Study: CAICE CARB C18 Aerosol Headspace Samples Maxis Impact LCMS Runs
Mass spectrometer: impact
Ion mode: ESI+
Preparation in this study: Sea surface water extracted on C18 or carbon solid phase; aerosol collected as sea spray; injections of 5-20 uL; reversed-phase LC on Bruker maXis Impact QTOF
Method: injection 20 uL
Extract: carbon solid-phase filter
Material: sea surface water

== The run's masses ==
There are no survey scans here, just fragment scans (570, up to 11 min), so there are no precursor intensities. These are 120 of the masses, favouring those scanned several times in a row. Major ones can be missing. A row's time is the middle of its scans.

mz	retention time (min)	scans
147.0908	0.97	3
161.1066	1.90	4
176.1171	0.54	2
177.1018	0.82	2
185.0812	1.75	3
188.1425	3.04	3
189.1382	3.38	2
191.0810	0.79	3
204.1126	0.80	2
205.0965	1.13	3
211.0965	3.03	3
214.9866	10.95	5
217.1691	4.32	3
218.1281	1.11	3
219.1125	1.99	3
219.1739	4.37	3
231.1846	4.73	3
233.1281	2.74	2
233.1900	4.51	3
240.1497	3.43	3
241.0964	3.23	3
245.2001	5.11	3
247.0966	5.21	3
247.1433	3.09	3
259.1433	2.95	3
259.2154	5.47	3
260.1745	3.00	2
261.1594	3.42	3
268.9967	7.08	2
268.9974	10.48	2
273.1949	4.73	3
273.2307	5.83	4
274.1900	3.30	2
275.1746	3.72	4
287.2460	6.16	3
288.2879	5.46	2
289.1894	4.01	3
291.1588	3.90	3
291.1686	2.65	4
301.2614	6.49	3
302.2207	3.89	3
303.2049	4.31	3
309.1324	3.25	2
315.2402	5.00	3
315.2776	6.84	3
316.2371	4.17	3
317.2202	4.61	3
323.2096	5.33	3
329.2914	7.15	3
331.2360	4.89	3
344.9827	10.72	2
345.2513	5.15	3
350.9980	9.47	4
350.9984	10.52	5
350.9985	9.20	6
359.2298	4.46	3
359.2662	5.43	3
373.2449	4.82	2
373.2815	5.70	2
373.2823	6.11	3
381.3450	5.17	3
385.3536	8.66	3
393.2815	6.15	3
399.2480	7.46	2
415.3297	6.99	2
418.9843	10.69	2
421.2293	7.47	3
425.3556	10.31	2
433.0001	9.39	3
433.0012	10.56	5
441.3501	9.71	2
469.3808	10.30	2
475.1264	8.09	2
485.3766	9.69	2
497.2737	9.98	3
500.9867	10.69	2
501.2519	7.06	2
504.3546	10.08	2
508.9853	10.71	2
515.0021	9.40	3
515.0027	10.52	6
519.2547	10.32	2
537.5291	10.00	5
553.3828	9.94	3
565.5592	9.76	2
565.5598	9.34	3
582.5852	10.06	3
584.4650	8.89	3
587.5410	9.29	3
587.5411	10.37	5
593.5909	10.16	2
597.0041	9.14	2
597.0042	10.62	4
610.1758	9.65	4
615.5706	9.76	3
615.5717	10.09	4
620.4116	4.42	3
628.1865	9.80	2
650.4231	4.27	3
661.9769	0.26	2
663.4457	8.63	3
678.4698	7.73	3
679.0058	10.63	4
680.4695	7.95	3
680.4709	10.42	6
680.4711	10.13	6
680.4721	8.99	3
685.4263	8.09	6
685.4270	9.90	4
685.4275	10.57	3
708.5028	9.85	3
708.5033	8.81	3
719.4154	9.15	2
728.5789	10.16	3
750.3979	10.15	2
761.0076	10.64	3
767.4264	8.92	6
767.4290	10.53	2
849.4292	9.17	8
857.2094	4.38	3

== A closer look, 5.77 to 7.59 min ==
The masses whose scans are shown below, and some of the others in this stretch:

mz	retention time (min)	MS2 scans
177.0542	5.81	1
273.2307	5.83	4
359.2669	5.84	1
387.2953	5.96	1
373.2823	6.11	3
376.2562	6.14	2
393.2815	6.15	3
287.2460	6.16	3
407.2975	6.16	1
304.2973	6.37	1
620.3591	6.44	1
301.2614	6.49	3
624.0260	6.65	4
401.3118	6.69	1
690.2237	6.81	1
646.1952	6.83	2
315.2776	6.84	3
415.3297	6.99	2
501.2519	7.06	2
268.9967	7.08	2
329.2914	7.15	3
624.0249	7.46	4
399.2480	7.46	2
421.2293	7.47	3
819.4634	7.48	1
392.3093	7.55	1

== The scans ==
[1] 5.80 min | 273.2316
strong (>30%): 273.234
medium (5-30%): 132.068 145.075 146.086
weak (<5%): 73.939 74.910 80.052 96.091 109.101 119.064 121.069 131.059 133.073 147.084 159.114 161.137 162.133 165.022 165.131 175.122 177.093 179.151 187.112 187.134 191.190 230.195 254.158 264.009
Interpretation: Tentative composition C18H29N2+. A better scan would help confirm this.

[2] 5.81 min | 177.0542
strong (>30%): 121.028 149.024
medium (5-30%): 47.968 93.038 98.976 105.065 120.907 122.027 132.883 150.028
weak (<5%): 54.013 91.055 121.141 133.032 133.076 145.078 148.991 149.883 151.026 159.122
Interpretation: Composition C10H9O3+; not identified further. A better scan would help confirm this. Confidence 0.98.
Peaks:
91.055 = C7H7+ (loss of C3H2O3)
121.028 = C7H5O2+ (loss of C3H4O)
149.024 = C8H5O3+ (loss of C2H4)
Chance of each structure for C10H10O4 [M+H-H2O]+:
Monoethyl phthalate, CCOC(=O)c1ccccc1C(=O)O (32%)
something else (68%)

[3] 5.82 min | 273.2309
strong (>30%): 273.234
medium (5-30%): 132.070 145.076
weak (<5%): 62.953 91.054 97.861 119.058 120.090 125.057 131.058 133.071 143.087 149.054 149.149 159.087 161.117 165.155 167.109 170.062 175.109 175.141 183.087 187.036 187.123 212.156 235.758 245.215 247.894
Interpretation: Tentative composition C18H29N2+. A better scan would help confirm this.

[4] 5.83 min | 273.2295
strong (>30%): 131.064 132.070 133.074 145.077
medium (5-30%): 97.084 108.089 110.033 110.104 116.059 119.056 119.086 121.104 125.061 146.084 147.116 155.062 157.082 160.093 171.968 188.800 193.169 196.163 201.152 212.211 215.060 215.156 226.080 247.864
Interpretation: Tentative composition C18H29N2+. A better scan would help confirm this.

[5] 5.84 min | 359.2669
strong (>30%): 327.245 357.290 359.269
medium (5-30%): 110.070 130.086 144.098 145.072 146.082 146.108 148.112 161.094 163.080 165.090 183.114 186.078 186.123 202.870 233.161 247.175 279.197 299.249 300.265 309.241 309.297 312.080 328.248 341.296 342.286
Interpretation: Losses from the precursor: CH4O to 327.245, C2H4O2 to 299.249.

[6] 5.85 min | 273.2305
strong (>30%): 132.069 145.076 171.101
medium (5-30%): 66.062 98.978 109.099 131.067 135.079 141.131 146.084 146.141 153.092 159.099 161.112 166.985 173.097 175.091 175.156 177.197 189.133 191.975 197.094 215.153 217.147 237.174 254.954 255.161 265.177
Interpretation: Tentative composition C18H29N2+. A better scan would help confirm this.

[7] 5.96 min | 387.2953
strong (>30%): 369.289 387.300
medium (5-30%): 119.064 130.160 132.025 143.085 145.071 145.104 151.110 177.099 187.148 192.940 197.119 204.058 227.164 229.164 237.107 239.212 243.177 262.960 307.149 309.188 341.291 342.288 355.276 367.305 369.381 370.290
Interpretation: Losses from the precursor: H2O to 369.289, CH2O2 to 341.291. By mass alone: 130.160 C8H20N+. Ranked ion formulas (unconfirmed): C19H39N4O4+ 0.34.

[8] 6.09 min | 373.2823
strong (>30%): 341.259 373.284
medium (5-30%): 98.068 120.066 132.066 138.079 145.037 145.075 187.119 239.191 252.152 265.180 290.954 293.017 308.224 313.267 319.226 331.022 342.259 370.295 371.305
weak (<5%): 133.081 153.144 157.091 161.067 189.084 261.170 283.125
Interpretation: Tentative composition C23H37N2O2+. Confidence 0.58.
Peaks:
145.075 = C9H9N2+
313.267 = C21H33N2+ (loss of C2H4O2)
341.259 = C22H33N2O+ (loss of CH4O)
373.284 = precursor

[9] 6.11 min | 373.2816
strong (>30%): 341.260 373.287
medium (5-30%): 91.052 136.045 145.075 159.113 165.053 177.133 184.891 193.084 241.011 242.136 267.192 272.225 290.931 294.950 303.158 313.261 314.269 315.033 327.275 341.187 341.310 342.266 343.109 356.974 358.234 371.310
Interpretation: Losses from the precursor: CH2O2 to 327.275, C2H4O2 to 313.261. Ranked ion formulas (unconfirmed): C23H37N2O2+ 0.44.

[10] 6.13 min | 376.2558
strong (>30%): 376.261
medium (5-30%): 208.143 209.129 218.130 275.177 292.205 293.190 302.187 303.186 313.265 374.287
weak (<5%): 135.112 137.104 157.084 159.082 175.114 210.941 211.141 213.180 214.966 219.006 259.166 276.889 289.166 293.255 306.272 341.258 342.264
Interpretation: Tentative composition C21H34N3O3+. A better scan would help confirm this.

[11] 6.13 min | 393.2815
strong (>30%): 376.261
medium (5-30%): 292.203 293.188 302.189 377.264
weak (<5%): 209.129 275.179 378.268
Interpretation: Tentatively CC(C)(C)C(=O)Nc1cc(NC(=O)C(C)(C)C)cc(NC(=O)C(C)(C)C)c1 (C21H33N3O3, [M+NH4]+). Confidence 0.67. Class: Benzene and substituted derivatives.
Peaks:
209.129 = C11H17N2O2+
292.203 = C16H26N3O2+
376.261 = C21H34N3O3+ (loss of NH3)
Chance of each structure for C21H33N3O3 [M+NH4]+:
CC(C)(C)C(=O)Nc1cc(NC(=O)C(C)(C)C)cc(NC(=O)C(C)(C)C)c1 (67%)
N-[3,5-bis(2-methylbutanoylamino)phenyl]-2-methylbutanamide, CCC(C)C(=O)Nc1cc(NC(=O)C(C)CC)cc(NC(=O)C(C)CC)c1 (5%)
something else (28%)

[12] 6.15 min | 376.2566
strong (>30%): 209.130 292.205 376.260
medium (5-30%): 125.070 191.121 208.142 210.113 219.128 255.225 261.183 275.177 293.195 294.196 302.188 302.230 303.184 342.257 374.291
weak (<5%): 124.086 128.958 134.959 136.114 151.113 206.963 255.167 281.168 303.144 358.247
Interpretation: Elutes with scan 11, and together they fit one molecule, C21H33N3O3, as [M+NH4]+ there and [M+H]+ here. That would make the ion C21H34N3O3+.
Peaks:
124.086 = C6H10N3+
125.070 = C6H9N2O+
151.113 = C10H15O+
208.142 = C11H18N3O+
209.130 = C11H17N2O2+
210.113 = C11H16NO3+
261.183 = C17H25O2+
275.177 = C16H23N2O2+
281.168 = C18H21N2O+
294.196 = C19H24N3+
302.188 = C17H24N3O2+ (loss of C4H10O)
358.247 = C21H32N3O2+ (loss of H2O)
376.260 = precursor
Chance of each structure for C21H33N3O3 [M+H]+:
CC(C)(C)C(=O)Nc1cc(NC(=O)C(C)(C)C)cc(NC(=O)C(C)(C)C)c1 (44%)
N-[3,5-bis(2-methylbutanoylamino)phenyl]-2-methylbutanamide, CCC(C)C(=O)Nc1cc(NC(=O)C(C)CC)cc(NC(=O)C(C)CC)c1 (3%)
something else (53%)

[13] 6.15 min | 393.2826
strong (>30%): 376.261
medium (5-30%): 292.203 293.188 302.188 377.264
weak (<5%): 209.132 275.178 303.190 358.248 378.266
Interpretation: Tentatively CC(C)(C)C(=O)Nc1cc(NC(=O)C(C)(C)C)cc(NC(=O)C(C)(C)C)c1 (C21H33N3O3, [M+NH4]+). Confidence 0.67. Class: Benzene and substituted derivatives.
Peaks:
209.132 = C16H17+
292.203 = C16H26N3O2+
293.188 = C16H25N2O3+
376.261 = C21H34N3O3+ (loss of NH3)
Chance of each structure for C21H33N3O3 [M+NH4]+:
CC(C)(C)C(=O)Nc1cc(NC(=O)C(C)(C)C)cc(NC(=O)C(C)(C)C)c1 (67%)
N-[3,5-bis(2-methylbutanoylamino)phenyl]-2-methylbutanamide, CCC(C)C(=O)Nc1cc(NC(=O)C(C)CC)cc(NC(=O)C(C)CC)c1 (5%)
something else (28%)

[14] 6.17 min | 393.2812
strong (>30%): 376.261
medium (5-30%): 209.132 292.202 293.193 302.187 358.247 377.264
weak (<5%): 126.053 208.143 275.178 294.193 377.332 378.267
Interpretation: Tentatively CC(C)(C)C(=O)Nc1cc(NC(=O)C(C)(C)C)cc(NC(=O)C(C)(C)C)c1 (C21H33N3O3, [M+NH4]+). Confidence 0.64. Class: Benzene and substituted derivatives.
Peaks:
209.132 = C16H17+
275.178 = C16H23N2O2+
292.202 = C16H26N3O2+
358.247 = C21H32N3O2+ (loss of H2O + NH3)
376.261 = C21H34N3O3+ (loss of NH3)
Chance of each structure for C21H33N3O3 [M+NH4]+:
CC(C)(C)C(=O)Nc1cc(NC(=O)C(C)(C)C)cc(NC(=O)C(C)(C)C)c1 (64%)
N-[3,5-bis(2-methylbutanoylamino)phenyl]-2-methylbutanamide, CCC(C)C(=O)Nc1cc(NC(=O)C(C)CC)cc(NC(=O)C(C)CC)c1 (5%)
something else (31%)

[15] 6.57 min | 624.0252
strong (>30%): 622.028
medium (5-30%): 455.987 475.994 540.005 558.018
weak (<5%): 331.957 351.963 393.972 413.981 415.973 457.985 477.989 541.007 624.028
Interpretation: Reads as inorganic or metal-containing ion. A better scan would help confirm this. Confidence 0.59.

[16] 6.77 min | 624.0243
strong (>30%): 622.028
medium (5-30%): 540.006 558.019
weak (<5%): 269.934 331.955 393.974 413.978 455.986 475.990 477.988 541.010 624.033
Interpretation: Reads as inorganic or metal-containing ion. A better scan would help confirm this. Confidence 0.71.

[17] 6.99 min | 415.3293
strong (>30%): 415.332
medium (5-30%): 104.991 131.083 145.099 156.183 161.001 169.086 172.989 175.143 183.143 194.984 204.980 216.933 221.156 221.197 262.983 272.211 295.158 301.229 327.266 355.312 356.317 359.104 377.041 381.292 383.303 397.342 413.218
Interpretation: Losses from the precursor: CH4O to 383.303, C2H4O2 to 355.312.

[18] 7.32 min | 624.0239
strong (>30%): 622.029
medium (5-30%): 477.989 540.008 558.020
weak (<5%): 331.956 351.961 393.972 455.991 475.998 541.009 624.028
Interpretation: Reads as inorganic or metal-containing ion. A better scan would help confirm this. Confidence 0.55.

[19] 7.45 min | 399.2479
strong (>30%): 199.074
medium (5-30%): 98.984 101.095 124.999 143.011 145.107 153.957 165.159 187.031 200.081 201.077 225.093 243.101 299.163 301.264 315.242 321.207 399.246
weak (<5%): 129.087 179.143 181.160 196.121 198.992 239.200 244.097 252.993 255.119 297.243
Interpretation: [M+H]+ of C18H39O7P, probably Tri(butoxyethyl)phosphate, CCCCOCCOP(=O)(OCCOCCCC)OCCOCCCC. Confidence 0.77. Class: Organic phosphoric acids and derivatives.
Peaks:
98.984 = H4O4P+
101.095 = C6H13O+ from *CCOCCCC
124.999 = C2H6O4P+
143.011 = C2H8O5P+
179.143 = C12H19O+
181.160 = C12H21O+
239.200 = C15H27O2+
243.101 = C8H20O6P+
297.243 = C18H33O3+
299.163 = C12H28O6P+ from *OP(=O)(OCCOCCCC)OCCOCCCC
399.246 = precursor
Chance of each structure for C18H39O7P [M+H]+:
Tri(butoxyethyl)phosphate, CCCCOCCOP(=O)(OCCOCCCC)OCCOCCCC (77%)
tris[1-(2-methylpropoxy)ethyl] phosphate, CC(C)COC(C)OP(=O)(OC(C)OCC(C)C)OC(C)OCC(C)C (8%)
tris[2-(2-methylpropoxy)ethyl] phosphate, CC(C)COCCOP(=O)(OCCOCC(C)C)OCCOCC(C)C (6%)
something else (9%)

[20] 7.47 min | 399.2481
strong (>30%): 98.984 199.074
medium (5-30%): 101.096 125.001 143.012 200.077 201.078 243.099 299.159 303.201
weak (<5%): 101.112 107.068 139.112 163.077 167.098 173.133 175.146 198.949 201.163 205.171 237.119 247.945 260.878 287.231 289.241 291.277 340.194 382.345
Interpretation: [M+H]+ of C18H39O7P, probably Tri(butoxyethyl)phosphate, CCCCOCCOP(=O)(OCCOCCCC)OCCOCCCC. Confidence 0.85. Class: Organic phosphoric acids and derivatives.
Peaks:
98.984 = H4O4P+
101.096 = C6H13O+ from *CCOCCCC
125.001 = C2H6O4P+
139.112 = C9H15O+
163.077 = C10H11O2+
173.133 = C13H17+
201.163 = C15H21+
243.099 = C8H20O6P+
299.159 = C12H28O6P+ from *OP(=O)(OCCOCCCC)OCCOCCCC
Chance of each structure for C18H39O7P [M+H]+:
Tri(butoxyethyl)phosphate, CCCCOCCOP(=O)(OCCOCCCC)OCCOCCCC (85%)
something else (15%)

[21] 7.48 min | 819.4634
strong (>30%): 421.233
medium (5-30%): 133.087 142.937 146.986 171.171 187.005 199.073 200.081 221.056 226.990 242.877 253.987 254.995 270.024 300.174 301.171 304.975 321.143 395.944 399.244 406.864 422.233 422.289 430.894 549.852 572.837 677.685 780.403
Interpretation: Tentative composition C36H78NaO14P2+. A better scan would help confirm this. Confidence 0.73.
Peaks:
133.087 = C6H13O3+

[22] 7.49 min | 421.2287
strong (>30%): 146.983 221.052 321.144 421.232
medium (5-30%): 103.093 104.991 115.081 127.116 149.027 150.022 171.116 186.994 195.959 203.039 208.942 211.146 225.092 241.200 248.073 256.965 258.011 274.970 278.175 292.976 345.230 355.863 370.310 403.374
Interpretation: Elutes with scan 19, and the two masses fit one molecule, C18H39O7P, as [M+H]+ there and [M+Na]+ here. Tentatively Tri(butoxyethyl)phosphate, CCCCOCCOP(=O)(OCCOCCCC)OCCOCCCC (C18H39O7P, [M+Na]+).

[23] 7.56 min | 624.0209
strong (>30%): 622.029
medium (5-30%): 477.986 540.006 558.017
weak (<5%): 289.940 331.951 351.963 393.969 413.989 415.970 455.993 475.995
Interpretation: Reads as inorganic or metal-containing ion. A better scan would help confirm this. Confidence 0.75.

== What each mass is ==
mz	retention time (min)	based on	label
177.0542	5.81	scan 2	probably C10H9O3+
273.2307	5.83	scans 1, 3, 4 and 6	tentatively C18H29N2+
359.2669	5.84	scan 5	unassigned
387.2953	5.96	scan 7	unassigned
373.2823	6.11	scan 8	tentatively C23H37N2O2+
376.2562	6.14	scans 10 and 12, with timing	probably [M+H]+ of the molecule that gives 393.2815 (C21H33N3O3), usually a lab contaminant
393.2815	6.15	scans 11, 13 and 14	tentatively CC(C)(C)C(=O)Nc1cc(NC(=O)C(C)(C)C)cc(NC(=O)C(C)(C)C)c1, C21H33N3O3 [M+NH4]+, usually a lab contaminant
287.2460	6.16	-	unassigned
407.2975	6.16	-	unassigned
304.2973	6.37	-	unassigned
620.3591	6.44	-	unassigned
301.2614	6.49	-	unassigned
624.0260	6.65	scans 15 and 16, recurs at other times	probably an inorganic or metal-containing ion (perhaps background, or a peak's tail)
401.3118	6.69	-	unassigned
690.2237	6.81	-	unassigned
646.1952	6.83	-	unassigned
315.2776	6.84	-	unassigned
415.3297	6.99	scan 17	unassigned
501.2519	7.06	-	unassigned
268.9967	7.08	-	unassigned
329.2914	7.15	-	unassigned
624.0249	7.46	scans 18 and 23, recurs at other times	probably an inorganic or metal-containing ion (perhaps background, or a peak's tail)
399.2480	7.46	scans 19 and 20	likely Tri(butoxyethyl)phosphate, C18H39O7P [M+H]+, usually a lab contaminant
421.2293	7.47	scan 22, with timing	probably [M+Na]+ of the molecule that gives 399.2480 (likely Tri(butoxyethyl)phosphate), usually a lab contaminant
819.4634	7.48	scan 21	tentatively C36H78NaO14P2+
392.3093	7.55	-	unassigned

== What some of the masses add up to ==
- At 6.15 min, 2 masses probably come from one molecule, tentatively CC(C)(C)C(=O)Nc1cc(NC(=O)C(C)(C)C)cc(NC(=O)C(C)(C)C)c1 (C21H33N3O3), usually a lab contaminant: 393.2815 [M+NH4]+ and 376.2562 [M+H]+.
- At 7.46 min, 2 masses probably come from one molecule, likely Tri(butoxyethyl)phosphate (C18H39O7P), usually a lab contaminant: 399.2480 [M+H]+ and 421.2293 [M+Na]+.